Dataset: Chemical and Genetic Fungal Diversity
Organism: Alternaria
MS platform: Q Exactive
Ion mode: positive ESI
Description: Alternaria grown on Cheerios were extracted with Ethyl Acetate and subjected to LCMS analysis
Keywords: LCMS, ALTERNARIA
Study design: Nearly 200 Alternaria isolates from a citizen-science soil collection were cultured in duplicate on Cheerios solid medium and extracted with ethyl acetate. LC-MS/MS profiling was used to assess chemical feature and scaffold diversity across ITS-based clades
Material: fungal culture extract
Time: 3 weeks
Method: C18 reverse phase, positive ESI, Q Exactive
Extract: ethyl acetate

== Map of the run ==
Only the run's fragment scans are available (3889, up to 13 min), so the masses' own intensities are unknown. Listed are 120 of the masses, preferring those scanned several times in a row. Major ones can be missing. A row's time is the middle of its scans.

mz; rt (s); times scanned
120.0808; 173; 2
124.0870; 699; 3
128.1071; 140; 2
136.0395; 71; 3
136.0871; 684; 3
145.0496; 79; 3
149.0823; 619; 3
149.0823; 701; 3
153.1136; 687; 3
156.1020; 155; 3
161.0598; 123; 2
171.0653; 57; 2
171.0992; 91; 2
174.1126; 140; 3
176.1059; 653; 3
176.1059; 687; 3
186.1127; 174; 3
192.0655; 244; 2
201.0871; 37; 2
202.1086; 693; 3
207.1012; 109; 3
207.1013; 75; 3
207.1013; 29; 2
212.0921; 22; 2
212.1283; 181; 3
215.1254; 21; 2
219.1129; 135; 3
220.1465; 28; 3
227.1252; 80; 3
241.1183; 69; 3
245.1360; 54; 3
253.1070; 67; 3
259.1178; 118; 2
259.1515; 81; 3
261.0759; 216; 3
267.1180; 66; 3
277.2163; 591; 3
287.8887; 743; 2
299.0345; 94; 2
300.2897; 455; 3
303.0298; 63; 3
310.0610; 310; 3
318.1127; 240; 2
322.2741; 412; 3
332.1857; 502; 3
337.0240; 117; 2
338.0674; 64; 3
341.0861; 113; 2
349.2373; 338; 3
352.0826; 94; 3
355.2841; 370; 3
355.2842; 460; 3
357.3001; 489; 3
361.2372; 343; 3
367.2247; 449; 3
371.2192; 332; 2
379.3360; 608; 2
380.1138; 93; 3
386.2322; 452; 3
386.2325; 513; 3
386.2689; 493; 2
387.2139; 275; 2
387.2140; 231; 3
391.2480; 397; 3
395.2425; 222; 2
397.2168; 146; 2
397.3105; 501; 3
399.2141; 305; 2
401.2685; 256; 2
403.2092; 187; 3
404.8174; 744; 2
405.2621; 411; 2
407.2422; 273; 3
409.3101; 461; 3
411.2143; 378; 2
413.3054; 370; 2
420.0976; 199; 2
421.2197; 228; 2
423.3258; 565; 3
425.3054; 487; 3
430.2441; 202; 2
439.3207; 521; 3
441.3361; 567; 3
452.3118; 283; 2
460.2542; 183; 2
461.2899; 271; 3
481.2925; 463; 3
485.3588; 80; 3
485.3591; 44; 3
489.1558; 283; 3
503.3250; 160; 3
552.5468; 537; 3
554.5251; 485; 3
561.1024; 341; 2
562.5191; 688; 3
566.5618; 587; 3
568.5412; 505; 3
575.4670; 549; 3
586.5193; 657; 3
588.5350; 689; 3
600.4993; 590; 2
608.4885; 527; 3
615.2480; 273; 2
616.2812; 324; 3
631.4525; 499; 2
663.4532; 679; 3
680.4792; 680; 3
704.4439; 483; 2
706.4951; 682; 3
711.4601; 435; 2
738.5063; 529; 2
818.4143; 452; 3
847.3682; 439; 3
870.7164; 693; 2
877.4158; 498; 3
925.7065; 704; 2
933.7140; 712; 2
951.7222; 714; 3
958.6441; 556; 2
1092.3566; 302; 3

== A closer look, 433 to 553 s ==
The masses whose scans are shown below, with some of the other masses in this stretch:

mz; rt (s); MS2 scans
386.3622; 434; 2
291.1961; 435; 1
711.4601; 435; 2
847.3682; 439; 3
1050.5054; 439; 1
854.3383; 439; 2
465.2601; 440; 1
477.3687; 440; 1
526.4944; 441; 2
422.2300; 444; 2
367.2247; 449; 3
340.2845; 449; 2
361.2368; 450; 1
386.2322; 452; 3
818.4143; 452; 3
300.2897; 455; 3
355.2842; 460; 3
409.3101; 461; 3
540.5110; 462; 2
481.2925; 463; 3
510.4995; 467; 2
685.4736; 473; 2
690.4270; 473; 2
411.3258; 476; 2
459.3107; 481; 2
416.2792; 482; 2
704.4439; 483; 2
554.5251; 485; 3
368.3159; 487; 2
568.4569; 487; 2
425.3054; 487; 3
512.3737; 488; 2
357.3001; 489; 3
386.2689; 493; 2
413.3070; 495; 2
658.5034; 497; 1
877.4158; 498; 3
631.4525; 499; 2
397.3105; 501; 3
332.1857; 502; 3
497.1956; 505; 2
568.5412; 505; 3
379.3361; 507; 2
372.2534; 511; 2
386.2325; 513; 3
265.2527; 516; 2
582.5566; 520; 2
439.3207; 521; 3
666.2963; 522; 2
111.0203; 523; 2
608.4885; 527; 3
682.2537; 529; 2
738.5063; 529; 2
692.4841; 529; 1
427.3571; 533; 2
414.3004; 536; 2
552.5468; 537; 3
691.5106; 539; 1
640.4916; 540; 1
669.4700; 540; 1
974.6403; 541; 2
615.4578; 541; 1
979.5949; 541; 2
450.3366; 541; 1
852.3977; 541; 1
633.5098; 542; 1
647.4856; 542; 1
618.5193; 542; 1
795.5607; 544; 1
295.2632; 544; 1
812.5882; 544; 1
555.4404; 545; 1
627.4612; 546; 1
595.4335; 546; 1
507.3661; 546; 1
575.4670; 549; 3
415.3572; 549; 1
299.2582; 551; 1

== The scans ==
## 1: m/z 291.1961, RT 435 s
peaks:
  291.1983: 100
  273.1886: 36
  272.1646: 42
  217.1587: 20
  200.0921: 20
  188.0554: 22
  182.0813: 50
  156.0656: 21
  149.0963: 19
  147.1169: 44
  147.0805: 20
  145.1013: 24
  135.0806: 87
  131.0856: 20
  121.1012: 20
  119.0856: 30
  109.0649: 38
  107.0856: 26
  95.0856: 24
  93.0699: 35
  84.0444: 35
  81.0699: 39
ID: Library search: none. No formula scored well. By mass alone: 149.0963 C10H13O+, 147.1169 C11H15+, 145.1013 C11H13+, 135.0806 C9H11O+, 131.0856 C10H11+, 119.0856 C9H11+, 109.0649 C7H9O+, 107.0856 C8H11+, 95.0856 C7H11+, 93.0699 C7H9+, 84.0444 C4H6NO+, 81.0699 C6H9+. Possible markers: 84.0444 (glutamate or glutamine fragment).

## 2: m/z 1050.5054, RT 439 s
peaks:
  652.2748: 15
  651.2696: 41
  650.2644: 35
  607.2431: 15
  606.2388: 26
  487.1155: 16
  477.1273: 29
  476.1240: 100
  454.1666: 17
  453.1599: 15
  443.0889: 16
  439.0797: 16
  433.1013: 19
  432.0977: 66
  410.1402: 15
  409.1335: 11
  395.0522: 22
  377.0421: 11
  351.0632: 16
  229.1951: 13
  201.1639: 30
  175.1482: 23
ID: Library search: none. No formula scored well.

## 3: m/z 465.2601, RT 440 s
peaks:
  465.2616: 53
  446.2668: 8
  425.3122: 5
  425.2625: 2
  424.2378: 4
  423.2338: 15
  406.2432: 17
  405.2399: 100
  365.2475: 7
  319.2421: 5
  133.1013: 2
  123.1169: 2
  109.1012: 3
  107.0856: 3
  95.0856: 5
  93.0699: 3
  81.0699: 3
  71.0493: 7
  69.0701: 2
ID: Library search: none. No formula scored well. Losses from the precursor: C2H4O2 to 405.2399. By mass alone: 95.0856 C7H11+, 71.0493 C4H7O+.

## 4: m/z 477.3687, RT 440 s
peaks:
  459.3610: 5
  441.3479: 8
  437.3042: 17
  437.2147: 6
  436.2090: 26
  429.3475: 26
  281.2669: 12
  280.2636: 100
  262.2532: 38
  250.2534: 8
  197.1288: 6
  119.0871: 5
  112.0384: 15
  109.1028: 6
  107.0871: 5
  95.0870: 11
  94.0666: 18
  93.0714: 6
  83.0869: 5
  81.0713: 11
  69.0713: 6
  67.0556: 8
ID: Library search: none. Candidate ion formulas, none certain: C28H49N2O4+, score 0.82. If right, neutral C28H48N2O4, [M+H]+. Under C28H49N2O4+: fragments: 441.3479 C28H45N2O2+, 429.3475 C27H45N2O2+, 280.2636 C18H34NO+, 262.2532 C18H32N+, 250.2534 C17H32N+, 197.1288 C10H17N2O2+, 112.0384 C5H6NO2+.

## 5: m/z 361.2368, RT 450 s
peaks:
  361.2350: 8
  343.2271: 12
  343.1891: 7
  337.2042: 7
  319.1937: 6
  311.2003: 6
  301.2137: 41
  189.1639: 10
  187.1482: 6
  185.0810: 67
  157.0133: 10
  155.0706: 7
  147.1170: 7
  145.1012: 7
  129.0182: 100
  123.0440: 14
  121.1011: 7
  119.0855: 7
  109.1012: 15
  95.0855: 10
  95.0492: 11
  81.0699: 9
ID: Likely formula C22H32O4 ([M+H]+, ion C22H33O4+). (p = 0.85).
Annotated peaks: m/z 361.2350 precursor; m/z 343.2271 C22H31O3+; m/z 311.2003 C21H27O2+; m/z 189.1639 C14H21+; m/z 187.1482 C14H19+; m/z 185.0810 C9H13O4+; m/z 155.0706 C8H11O3+; m/z 147.1170 C11H15+; m/z 145.1012 C11H13+; m/z 129.0182 C5H5O4+; m/z 123.0440 C7H7O2+; m/z 119.0855 C9H11+; m/z 109.1012 C8H13+; m/z 95.0855 C7H11+; m/z 95.0492 C6H7O+; m/z 81.0699 C6H9+

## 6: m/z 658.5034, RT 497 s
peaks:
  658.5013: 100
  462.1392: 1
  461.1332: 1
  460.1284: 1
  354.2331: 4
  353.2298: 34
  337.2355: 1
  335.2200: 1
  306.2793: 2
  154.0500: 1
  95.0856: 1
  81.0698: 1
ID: Ion formula probably C38H69NNaO6+. Another ion of the same compound would help confirm this. (p = 0.54).
Annotated peaks: m/z 658.5013 precursor; m/z 353.2298 C18H34NaO5+; m/z 306.2793 C20H36NO+

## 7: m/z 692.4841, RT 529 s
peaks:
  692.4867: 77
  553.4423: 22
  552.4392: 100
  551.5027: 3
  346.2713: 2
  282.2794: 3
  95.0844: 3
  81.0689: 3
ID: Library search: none. Candidate ion formulas, none certain: C34H72NNaO9P+, score 0.58. If right, neutral C34H72NO9P, [M+Na]+.

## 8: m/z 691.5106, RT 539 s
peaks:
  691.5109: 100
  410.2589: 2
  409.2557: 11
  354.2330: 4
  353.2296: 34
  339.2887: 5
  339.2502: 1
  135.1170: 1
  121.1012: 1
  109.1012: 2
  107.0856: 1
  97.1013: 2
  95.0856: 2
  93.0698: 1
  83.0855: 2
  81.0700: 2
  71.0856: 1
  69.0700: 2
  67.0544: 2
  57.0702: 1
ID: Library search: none. Candidate ion formulas, none certain: C39H72NaO8+, score 0.13. By mass alone: 95.0856 C7H11+, 83.0855 C6H11+, 81.0700 C6H9+, 69.0700 C5H9+.

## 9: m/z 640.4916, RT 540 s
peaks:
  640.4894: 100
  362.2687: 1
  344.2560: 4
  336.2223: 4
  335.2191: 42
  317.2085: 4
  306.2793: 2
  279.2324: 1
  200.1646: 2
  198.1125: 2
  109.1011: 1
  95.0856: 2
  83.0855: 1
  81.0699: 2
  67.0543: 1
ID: Ion formula probably C38H67NNaO5+. (p = 0.57).
Annotated peaks: m/z 640.4894 precursor; m/z 344.2560 C20H35NNaO2+; m/z 335.2191 C18H32NaO4+; m/z 317.2085 C18H30NaO3+; m/z 306.2793 C20H36NO+; m/z 200.1646 C11H22NO2+; m/z 198.1125 C10H16NO3+; m/z 95.0856 C7H11+; m/z 81.0699 C6H9+

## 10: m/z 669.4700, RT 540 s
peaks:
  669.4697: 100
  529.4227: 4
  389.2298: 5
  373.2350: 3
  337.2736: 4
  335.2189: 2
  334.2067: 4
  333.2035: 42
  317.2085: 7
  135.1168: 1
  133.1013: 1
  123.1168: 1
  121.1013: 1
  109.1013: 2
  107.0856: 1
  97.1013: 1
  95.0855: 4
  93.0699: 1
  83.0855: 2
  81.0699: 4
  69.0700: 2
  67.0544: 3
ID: Ion formula probably C39H66NaO7+.
Annotated peaks: m/z 669.4697 precursor; m/z 529.4227 C32H58NaO4+; m/z 389.2298 C21H34NaO5+; m/z 373.2350 C21H34NaO4+; m/z 337.2736 C21H37O3+; m/z 335.2189 C18H32NaO4+; m/z 333.2035 C18H30NaO4+; m/z 317.2085 C18H30NaO3+; m/z 109.1013 C8H13+; m/z 95.0855 C7H11+; m/z 81.0699 C6H9+; m/z 69.0700 C5H9+; m/z 67.0544 C5H7+

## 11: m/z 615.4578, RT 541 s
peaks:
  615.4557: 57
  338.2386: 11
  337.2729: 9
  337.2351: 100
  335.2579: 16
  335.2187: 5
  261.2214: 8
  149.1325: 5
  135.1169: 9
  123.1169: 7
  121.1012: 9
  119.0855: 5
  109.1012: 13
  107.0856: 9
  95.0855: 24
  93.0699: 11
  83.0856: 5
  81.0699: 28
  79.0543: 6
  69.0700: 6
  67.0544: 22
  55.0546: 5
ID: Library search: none. No formula scored well. By mass alone: 149.1325 C11H17+, 135.1169 C10H15+, 123.1169 C9H15+, 119.0855 C9H11+, 109.1012 C8H13+, 107.0856 C8H11+, 95.0855 C7H11+, 93.0699 C7H9+, 83.0856 C6H11+, 81.0699 C6H9+, 79.0543 C6H7+, 69.0700 C5H9+, 67.0544 C5H7+.

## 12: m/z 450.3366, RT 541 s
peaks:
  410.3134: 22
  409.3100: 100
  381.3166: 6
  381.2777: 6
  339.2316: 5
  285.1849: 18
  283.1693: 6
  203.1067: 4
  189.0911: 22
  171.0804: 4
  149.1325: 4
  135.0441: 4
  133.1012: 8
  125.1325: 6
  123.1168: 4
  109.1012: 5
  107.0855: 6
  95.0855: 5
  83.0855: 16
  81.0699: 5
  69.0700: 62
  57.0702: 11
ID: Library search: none. Candidate ion formulas, none certain: C30H44NO2+, score 0.89. Under C30H44NO2+: peaks explained: 409.3100 C28H41O2+, 381.3166 C27H41O+, 381.2777 C26H37O2+, 339.2316 C23H31O2+, 285.1849 C19H25O2+, 283.1693 C19H23O2+, 203.1067 C13H15O2+, 189.0911 C12H13O2+, 149.1325 C11H17+, 133.1012 C10H13+, 125.1325 C9H17+, 123.1168 C9H15+, 109.1012 C8H13+, 107.0855 C8H11+, 95.0855 C7H11+, 83.0855 C6H11+, 81.0699 C6H9+, 69.0700 C5H9+, 57.0702 C4H9+.

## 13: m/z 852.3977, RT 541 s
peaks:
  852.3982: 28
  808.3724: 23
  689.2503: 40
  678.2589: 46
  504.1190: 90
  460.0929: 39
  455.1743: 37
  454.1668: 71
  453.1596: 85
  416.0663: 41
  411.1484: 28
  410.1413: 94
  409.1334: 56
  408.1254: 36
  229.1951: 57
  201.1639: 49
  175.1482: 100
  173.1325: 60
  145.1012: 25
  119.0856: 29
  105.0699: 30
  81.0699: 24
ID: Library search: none. No formula scored well. By mass alone: 173.1325 C13H17+, 145.1012 C11H13+, 119.0856 C9H11+, 105.0699 C8H9+, 81.0699 C6H9+.

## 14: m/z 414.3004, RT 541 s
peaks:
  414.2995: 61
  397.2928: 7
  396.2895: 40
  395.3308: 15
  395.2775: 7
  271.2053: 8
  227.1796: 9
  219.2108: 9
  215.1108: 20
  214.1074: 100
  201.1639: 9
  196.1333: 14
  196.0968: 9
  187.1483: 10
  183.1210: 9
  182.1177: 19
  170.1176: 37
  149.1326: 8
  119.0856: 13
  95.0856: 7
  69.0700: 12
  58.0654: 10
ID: Likely formula C26H39NO3 ([M+H]+, ion C26H40NO3+).

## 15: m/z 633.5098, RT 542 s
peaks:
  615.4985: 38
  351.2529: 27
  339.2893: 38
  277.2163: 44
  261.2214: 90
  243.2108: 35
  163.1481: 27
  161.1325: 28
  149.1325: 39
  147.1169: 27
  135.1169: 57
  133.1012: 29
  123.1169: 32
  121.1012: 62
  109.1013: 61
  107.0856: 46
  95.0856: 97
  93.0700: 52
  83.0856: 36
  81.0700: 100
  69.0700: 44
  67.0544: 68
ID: Ion formula probably C39H69O6+.
Annotated peaks: m/z 615.4985 C39H67O5+; m/z 351.2529 C21H35O4+; m/z 339.2893 C21H39O3+; m/z 277.2163 C18H29O2+; m/z 261.2214 C18H29O+; m/z 243.2108 C18H27+; m/z 163.1481 C12H19+; m/z 161.1325 C12H17+; m/z 149.1325 C11H17+; m/z 147.1169 C11H15+; m/z 135.1169 C10H15+; m/z 133.1012 C10H13+; m/z 123.1169 C9H15+; m/z 109.1013 C8H13+; m/z 107.0856 C8H11+; m/z 95.0856 C7H11+; m/z 93.0700 C7H9+; m/z 83.0856 C6H11+; m/z 81.0700 C6H9+; m/z 69.0700 C5H9+; m/z 67.0544 C5H7+

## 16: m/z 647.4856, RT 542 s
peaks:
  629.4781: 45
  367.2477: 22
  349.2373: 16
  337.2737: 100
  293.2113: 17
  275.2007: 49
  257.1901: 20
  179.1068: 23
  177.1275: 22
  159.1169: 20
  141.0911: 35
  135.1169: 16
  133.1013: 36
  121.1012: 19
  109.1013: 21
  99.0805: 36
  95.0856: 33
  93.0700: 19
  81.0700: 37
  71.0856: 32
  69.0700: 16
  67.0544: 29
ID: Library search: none. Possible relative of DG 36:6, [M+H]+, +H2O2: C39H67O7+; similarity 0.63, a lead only. No formula scored well. By mass alone: 159.1169 C12H15+, 141.0911 C8H13O2+, 135.1169 C10H15+, 133.1013 C10H13+, 109.1013 C8H13+, 99.0805 C6H11O+, 95.0856 C7H11+, 93.0700 C7H9+, 81.0700 C6H9+, 71.0856 C5H11+, 69.0700 C5H9+, 67.0544 C5H7+.

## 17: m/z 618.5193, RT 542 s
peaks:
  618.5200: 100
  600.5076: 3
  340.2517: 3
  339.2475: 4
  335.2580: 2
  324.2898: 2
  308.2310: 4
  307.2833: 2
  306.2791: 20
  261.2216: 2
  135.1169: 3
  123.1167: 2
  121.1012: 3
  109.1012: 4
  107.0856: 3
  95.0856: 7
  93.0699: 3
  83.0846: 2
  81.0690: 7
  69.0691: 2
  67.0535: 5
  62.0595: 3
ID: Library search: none. No formula scored well. Losses from the precursor: H2O to 600.5076. By mass alone: 135.1169 C10H15+, 123.1167 C9H15+, 109.1012 C8H13+, 107.0856 C8H11+, 95.0856 C7H11+, 93.0699 C7H9+.

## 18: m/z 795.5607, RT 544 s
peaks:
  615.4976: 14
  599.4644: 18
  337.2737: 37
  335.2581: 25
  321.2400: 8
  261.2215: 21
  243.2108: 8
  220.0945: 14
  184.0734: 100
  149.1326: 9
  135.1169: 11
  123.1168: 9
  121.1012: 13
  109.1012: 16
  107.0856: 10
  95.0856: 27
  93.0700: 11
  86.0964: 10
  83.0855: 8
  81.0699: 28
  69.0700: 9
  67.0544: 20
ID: Ion formula probably C42H81N2NaO8P+. Another ion of the same compound would help confirm this. (p = 0.75).
Annotated peaks: m/z 321.2400 C18H34NaO3+; m/z 261.2215 C18H29O+; m/z 243.2108 C18H27+; m/z 220.0945 C10H15NNaO3+; m/z 149.1326 C11H17+; m/z 135.1169 C10H15+; m/z 123.1168 C9H15+; m/z 109.1012 C8H13+; m/z 107.0856 C8H11+; m/z 95.0856 C7H11+; m/z 93.0700 C7H9+; m/z 86.0964 C5H12N+; m/z 83.0855 C6H11+; m/z 81.0699 C6H9+; m/z 69.0700 C5H9+; m/z 67.0544 C5H7+

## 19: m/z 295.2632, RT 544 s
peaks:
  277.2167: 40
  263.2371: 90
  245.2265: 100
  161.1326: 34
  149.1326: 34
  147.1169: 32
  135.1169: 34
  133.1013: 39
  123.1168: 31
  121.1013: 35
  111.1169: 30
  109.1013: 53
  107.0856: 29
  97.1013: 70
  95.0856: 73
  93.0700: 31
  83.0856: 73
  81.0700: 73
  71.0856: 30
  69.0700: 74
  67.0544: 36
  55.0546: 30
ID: A weak lead: FA 18:1;O methyl ester, C19H36O3, [M+H-H2O]+. (p = 0.66).
Annotated peaks: m/z 263.2371 C18H31O+; m/z 245.2265 C18H29+; m/z 161.1326 C12H17+; m/z 149.1326 C11H17+; m/z 147.1169 C11H15+; m/z 135.1169 C10H15+; m/z 133.1013 C10H13+; m/z 123.1168 C9H15+; m/z 111.1169 C8H15+; m/z 109.1013 C8H13+; m/z 107.0856 C8H11+; m/z 97.1013 C7H13+; m/z 95.0856 C7H11+; m/z 93.0700 C7H9+; m/z 83.0856 C6H11+; m/z 81.0700 C6H9+; m/z 71.0856 C5H11+; m/z 69.0700 C5H9+; m/z 67.0544 C5H7+; m/z 55.0546 C4H7+

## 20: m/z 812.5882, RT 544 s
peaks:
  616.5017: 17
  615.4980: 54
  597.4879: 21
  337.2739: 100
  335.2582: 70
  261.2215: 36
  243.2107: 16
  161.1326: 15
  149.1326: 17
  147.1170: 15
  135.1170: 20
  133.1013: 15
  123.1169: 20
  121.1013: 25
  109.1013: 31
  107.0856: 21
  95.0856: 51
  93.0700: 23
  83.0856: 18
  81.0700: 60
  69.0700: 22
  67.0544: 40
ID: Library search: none. No formula scored well. By mass alone: 161.1326 C12H17+, 149.1326 C11H17+, 147.1170 C11H15+, 135.1170 C10H15+, 133.1013 C10H13+, 123.1169 C9H15+, 109.1013 C8H13+, 107.0856 C8H11+, 95.0856 C7H11+, 93.0700 C7H9+, 83.0856 C6H11+, 81.0700 C6H9+, 69.0700 C5H9+, 67.0544 C5H7+.

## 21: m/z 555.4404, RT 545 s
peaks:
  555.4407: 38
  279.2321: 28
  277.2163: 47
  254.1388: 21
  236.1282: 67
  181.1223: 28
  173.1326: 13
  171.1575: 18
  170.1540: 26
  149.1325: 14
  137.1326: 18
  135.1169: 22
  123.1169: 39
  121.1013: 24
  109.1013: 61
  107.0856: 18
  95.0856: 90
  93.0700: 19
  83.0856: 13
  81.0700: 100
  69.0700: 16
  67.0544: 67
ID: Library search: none. No formula scored well. By mass alone: 173.1326 C13H17+, 170.1540 C10H20NO+, 149.1325 C11H17+, 137.1326 C10H17+, 135.1169 C10H15+, 123.1169 C9H15+, 109.1013 C8H13+, 107.0856 C8H11+, 95.0856 C7H11+, 93.0700 C7H9+, 83.0856 C6H11+, 81.0700 C6H9+, 69.0700 C5H9+, 67.0544 C5H7+.

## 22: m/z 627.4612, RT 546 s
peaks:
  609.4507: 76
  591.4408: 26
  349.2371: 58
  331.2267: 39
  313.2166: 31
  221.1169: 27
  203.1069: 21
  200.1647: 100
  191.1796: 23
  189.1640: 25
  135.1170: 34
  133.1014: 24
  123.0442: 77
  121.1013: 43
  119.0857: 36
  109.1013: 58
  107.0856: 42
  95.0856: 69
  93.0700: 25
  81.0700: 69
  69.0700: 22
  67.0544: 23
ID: Ion formula probably C39H63O6+. (p = 0.79).
Annotated peaks: m/z 609.4507 C39H61O5+; m/z 591.4408 C39H59O4+; m/z 349.2371 C21H33O4+; m/z 331.2267 C21H31O3+; m/z 313.2166 C21H29O2+; m/z 221.1169 C13H17O3+; m/z 203.1069 C13H15O2+; m/z 191.1796 C14H23+; m/z 189.1640 C14H21+; m/z 135.1170 C10H15+; m/z 133.1014 C10H13+; m/z 123.0442 C7H7O2+; m/z 119.0857 C9H11+; m/z 109.1013 C8H13+; m/z 107.0856 C8H11+; m/z 95.0856 C7H11+; m/z 93.0700 C7H9+; m/z 81.0700 C6H9+; m/z 69.0700 C5H9+; m/z 67.0544 C5H7+

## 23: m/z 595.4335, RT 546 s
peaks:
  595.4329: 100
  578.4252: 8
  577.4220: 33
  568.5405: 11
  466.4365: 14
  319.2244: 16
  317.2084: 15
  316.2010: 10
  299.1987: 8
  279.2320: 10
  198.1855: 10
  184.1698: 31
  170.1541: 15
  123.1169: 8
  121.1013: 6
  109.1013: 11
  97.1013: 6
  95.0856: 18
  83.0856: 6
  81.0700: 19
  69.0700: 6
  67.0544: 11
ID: Likely formula C36H60O5 ([M+Na]+, ion C36H60NaO5+). (p = 0.80).
Annotated peaks: m/z 595.4329 precursor; m/z 577.4220 C36H58NaO4+; m/z 319.2244 C18H32NaO3+; m/z 317.2084 C18H30NaO3+; m/z 316.2010 C18H29NaO3+•; m/z 299.1987 C18H28NaO2+; m/z 279.2320 C18H31O2+; m/z 123.1169 C9H15+; m/z 109.1013 C8H13+; m/z 97.1013 C7H13+; m/z 95.0856 C7H11+; m/z 83.0856 C6H11+; m/z 81.0700 C6H9+; m/z 69.0700 C5H9+; m/z 67.0544 C5H7+

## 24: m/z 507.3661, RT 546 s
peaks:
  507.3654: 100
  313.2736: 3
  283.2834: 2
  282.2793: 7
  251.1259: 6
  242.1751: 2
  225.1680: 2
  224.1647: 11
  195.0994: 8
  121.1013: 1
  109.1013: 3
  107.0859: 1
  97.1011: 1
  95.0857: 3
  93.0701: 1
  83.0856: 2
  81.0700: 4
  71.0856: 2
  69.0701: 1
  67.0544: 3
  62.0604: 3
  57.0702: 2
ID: The ion is C28H52NaO6+. (p = 0.99). Likely class: Glycerolipids.
Annotated peaks: m/z 507.3654 precursor; m/z 313.2736 C19H37O3+; m/z 251.1259 C12H20NaO4+; m/z 195.0994 C9H16NaO3+; m/z 109.1013 C8H13+; m/z 107.0859 C8H11+; m/z 97.1011 C7H13+; m/z 95.0857 C7H11+; m/z 93.0701 C7H9+; m/z 83.0856 C6H11+; m/z 81.0700 C6H9+; m/z 71.0856 C5H11+; m/z 69.0701 C5H9+; m/z 67.0544 C5H7+; m/z 57.0702 C4H9+

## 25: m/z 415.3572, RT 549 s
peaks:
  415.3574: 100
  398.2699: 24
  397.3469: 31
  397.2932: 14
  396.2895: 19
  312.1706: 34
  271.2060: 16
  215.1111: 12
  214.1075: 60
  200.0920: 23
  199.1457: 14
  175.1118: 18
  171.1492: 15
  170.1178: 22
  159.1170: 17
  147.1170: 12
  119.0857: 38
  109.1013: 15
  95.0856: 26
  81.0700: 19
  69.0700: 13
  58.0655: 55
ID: Likely formula C28H46O2 ([M+H]+, ion C28H47O2+). This scan alone may not settle the call. (p = 0.78).
Annotated peaks: m/z 415.3574 precursor; m/z 397.3469 C28H45O+; m/z 271.2060 C19H27O+; m/z 175.1118 C12H15O+; m/z 159.1170 C12H15+; m/z 147.1170 C11H15+; m/z 119.0857 C9H11+; m/z 109.1013 C8H13+; m/z 95.0856 C7H11+; m/z 81.0700 C6H9+; m/z 69.0700 C5H9+
Structure candidates for C28H46O2 [M+H]+, most likely first: C=CC(C)(O)CCC(C)C1CCC2C3CC=C4CC(C)(O)CCC4(C)C3CCC12C 7%; C=C(C)C1CCC2(O)CCC3C(CCC4C3(C)CCC3C(C)(C)C(O)CCC34C)C12 4%; not listed 89%

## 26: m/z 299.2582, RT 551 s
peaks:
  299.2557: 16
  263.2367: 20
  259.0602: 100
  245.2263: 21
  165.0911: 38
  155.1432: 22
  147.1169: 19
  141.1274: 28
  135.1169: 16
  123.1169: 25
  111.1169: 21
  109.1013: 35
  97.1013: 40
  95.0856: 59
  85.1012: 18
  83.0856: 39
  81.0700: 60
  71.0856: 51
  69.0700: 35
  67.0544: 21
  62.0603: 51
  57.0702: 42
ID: Likely formula C18H34O3 ([M+H]+, ion C18H35O3+). (p = 0.82). Likely class: Fatty Acyls.
Annotated peaks: m/z 299.2557 precursor; m/z 263.2367 C18H31O+; m/z 245.2263 C18H29+; m/z 155.1432 C10H19O+; m/z 147.1169 C11H15+; m/z 141.1274 C9H17O+; m/z 135.1169 C10H15+; m/z 123.1169 C9H15+; m/z 111.1169 C8H15+; m/z 109.1013 C8H13+; m/z 97.1013 C7H13+; m/z 95.0856 C7H11+; m/z 85.1012 C6H13+; m/z 83.0856 C6H11+; m/z 81.0700 C6H9+; m/z 71.0856 C5H11+; m/z 69.0700 C5H9+; m/z 67.0544 C5H7+; m/z 57.0702 C4H9+
Structure candidates for C18H34O3 [M+H]+, most likely first: 9-Oxooctadecanoic acid, CCCCCCCCCC(=O)CCCCCCCC(=O)O 46%; 10-Oxooctadecanoic acid, CCCCCCCCC(=O)CCCCCCCCC(=O)O 5%; FA 18:1+1O, CCCCCCCCC1OC1CCCCCCCC(=O)O 4%; not listed 45%

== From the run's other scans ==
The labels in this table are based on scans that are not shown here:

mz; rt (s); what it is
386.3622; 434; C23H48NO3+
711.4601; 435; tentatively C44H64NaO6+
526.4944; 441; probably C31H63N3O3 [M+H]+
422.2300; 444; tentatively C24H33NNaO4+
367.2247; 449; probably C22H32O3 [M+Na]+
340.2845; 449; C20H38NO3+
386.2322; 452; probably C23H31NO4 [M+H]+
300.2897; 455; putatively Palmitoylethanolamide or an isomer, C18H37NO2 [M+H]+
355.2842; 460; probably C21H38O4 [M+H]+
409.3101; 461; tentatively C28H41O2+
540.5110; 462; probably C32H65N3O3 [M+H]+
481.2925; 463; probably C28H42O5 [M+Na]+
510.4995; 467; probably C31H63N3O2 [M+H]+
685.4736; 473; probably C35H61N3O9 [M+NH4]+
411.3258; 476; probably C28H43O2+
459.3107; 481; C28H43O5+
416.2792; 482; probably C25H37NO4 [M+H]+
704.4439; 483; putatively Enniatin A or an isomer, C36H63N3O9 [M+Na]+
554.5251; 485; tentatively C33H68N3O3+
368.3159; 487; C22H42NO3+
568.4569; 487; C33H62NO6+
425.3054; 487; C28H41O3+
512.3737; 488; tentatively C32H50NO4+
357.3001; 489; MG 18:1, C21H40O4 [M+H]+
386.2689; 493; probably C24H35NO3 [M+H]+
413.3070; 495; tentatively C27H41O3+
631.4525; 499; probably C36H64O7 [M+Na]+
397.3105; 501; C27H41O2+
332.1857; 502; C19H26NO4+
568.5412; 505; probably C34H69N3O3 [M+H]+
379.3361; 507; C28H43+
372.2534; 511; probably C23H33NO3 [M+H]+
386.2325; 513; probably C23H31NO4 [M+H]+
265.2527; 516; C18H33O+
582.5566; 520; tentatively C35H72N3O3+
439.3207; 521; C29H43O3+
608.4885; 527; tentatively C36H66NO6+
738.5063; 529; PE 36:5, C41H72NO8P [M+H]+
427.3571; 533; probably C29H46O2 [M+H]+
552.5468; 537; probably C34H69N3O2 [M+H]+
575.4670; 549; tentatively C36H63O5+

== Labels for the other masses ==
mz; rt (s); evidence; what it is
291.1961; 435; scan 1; unlabelled
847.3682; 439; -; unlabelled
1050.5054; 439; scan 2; unlabelled
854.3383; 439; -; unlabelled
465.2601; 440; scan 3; unlabelled
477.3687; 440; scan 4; unlabelled
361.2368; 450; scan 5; probably C22H32O4 [M+H]+
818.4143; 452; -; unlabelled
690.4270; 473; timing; probably [M+Na]+ of the molecule that gives 685.4736 (C35H61N3O9)
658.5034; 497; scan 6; tentatively C38H69NNaO6+
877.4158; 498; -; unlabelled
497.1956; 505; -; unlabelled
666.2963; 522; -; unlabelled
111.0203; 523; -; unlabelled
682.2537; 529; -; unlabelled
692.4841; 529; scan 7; unlabelled
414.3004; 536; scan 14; probably C26H39NO3 [M+H]+
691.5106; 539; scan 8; unlabelled
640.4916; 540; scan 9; tentatively C38H67NNaO5+
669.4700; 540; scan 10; tentatively C39H66NaO7+
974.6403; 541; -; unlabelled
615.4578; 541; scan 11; unlabelled
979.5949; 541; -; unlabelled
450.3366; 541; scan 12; unlabelled
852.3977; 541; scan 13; unlabelled
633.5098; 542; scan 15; tentatively C39H69O6+
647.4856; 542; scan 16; unlabelled
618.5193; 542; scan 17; unlabelled
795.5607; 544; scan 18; tentatively C42H81N2NaO8P+
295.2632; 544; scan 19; tentatively FA 18:1;O methyl ester, C19H36O3 [M+H-H2O]+
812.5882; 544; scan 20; unlabelled
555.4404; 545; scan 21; unlabelled
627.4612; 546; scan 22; tentatively C39H63O6+
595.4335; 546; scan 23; probably C36H60O5 [M+Na]+
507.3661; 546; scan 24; C28H52NaO6+
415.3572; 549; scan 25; probably C28H46O2 [M+H]+
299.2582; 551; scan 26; probably C18H34O3 [M+H]+

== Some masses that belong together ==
- At 473 s, 2 masses probably come from one molecule, C35H61N3O9: 685.4736 [M+NH4]+ and 690.4270 [M+Na]+.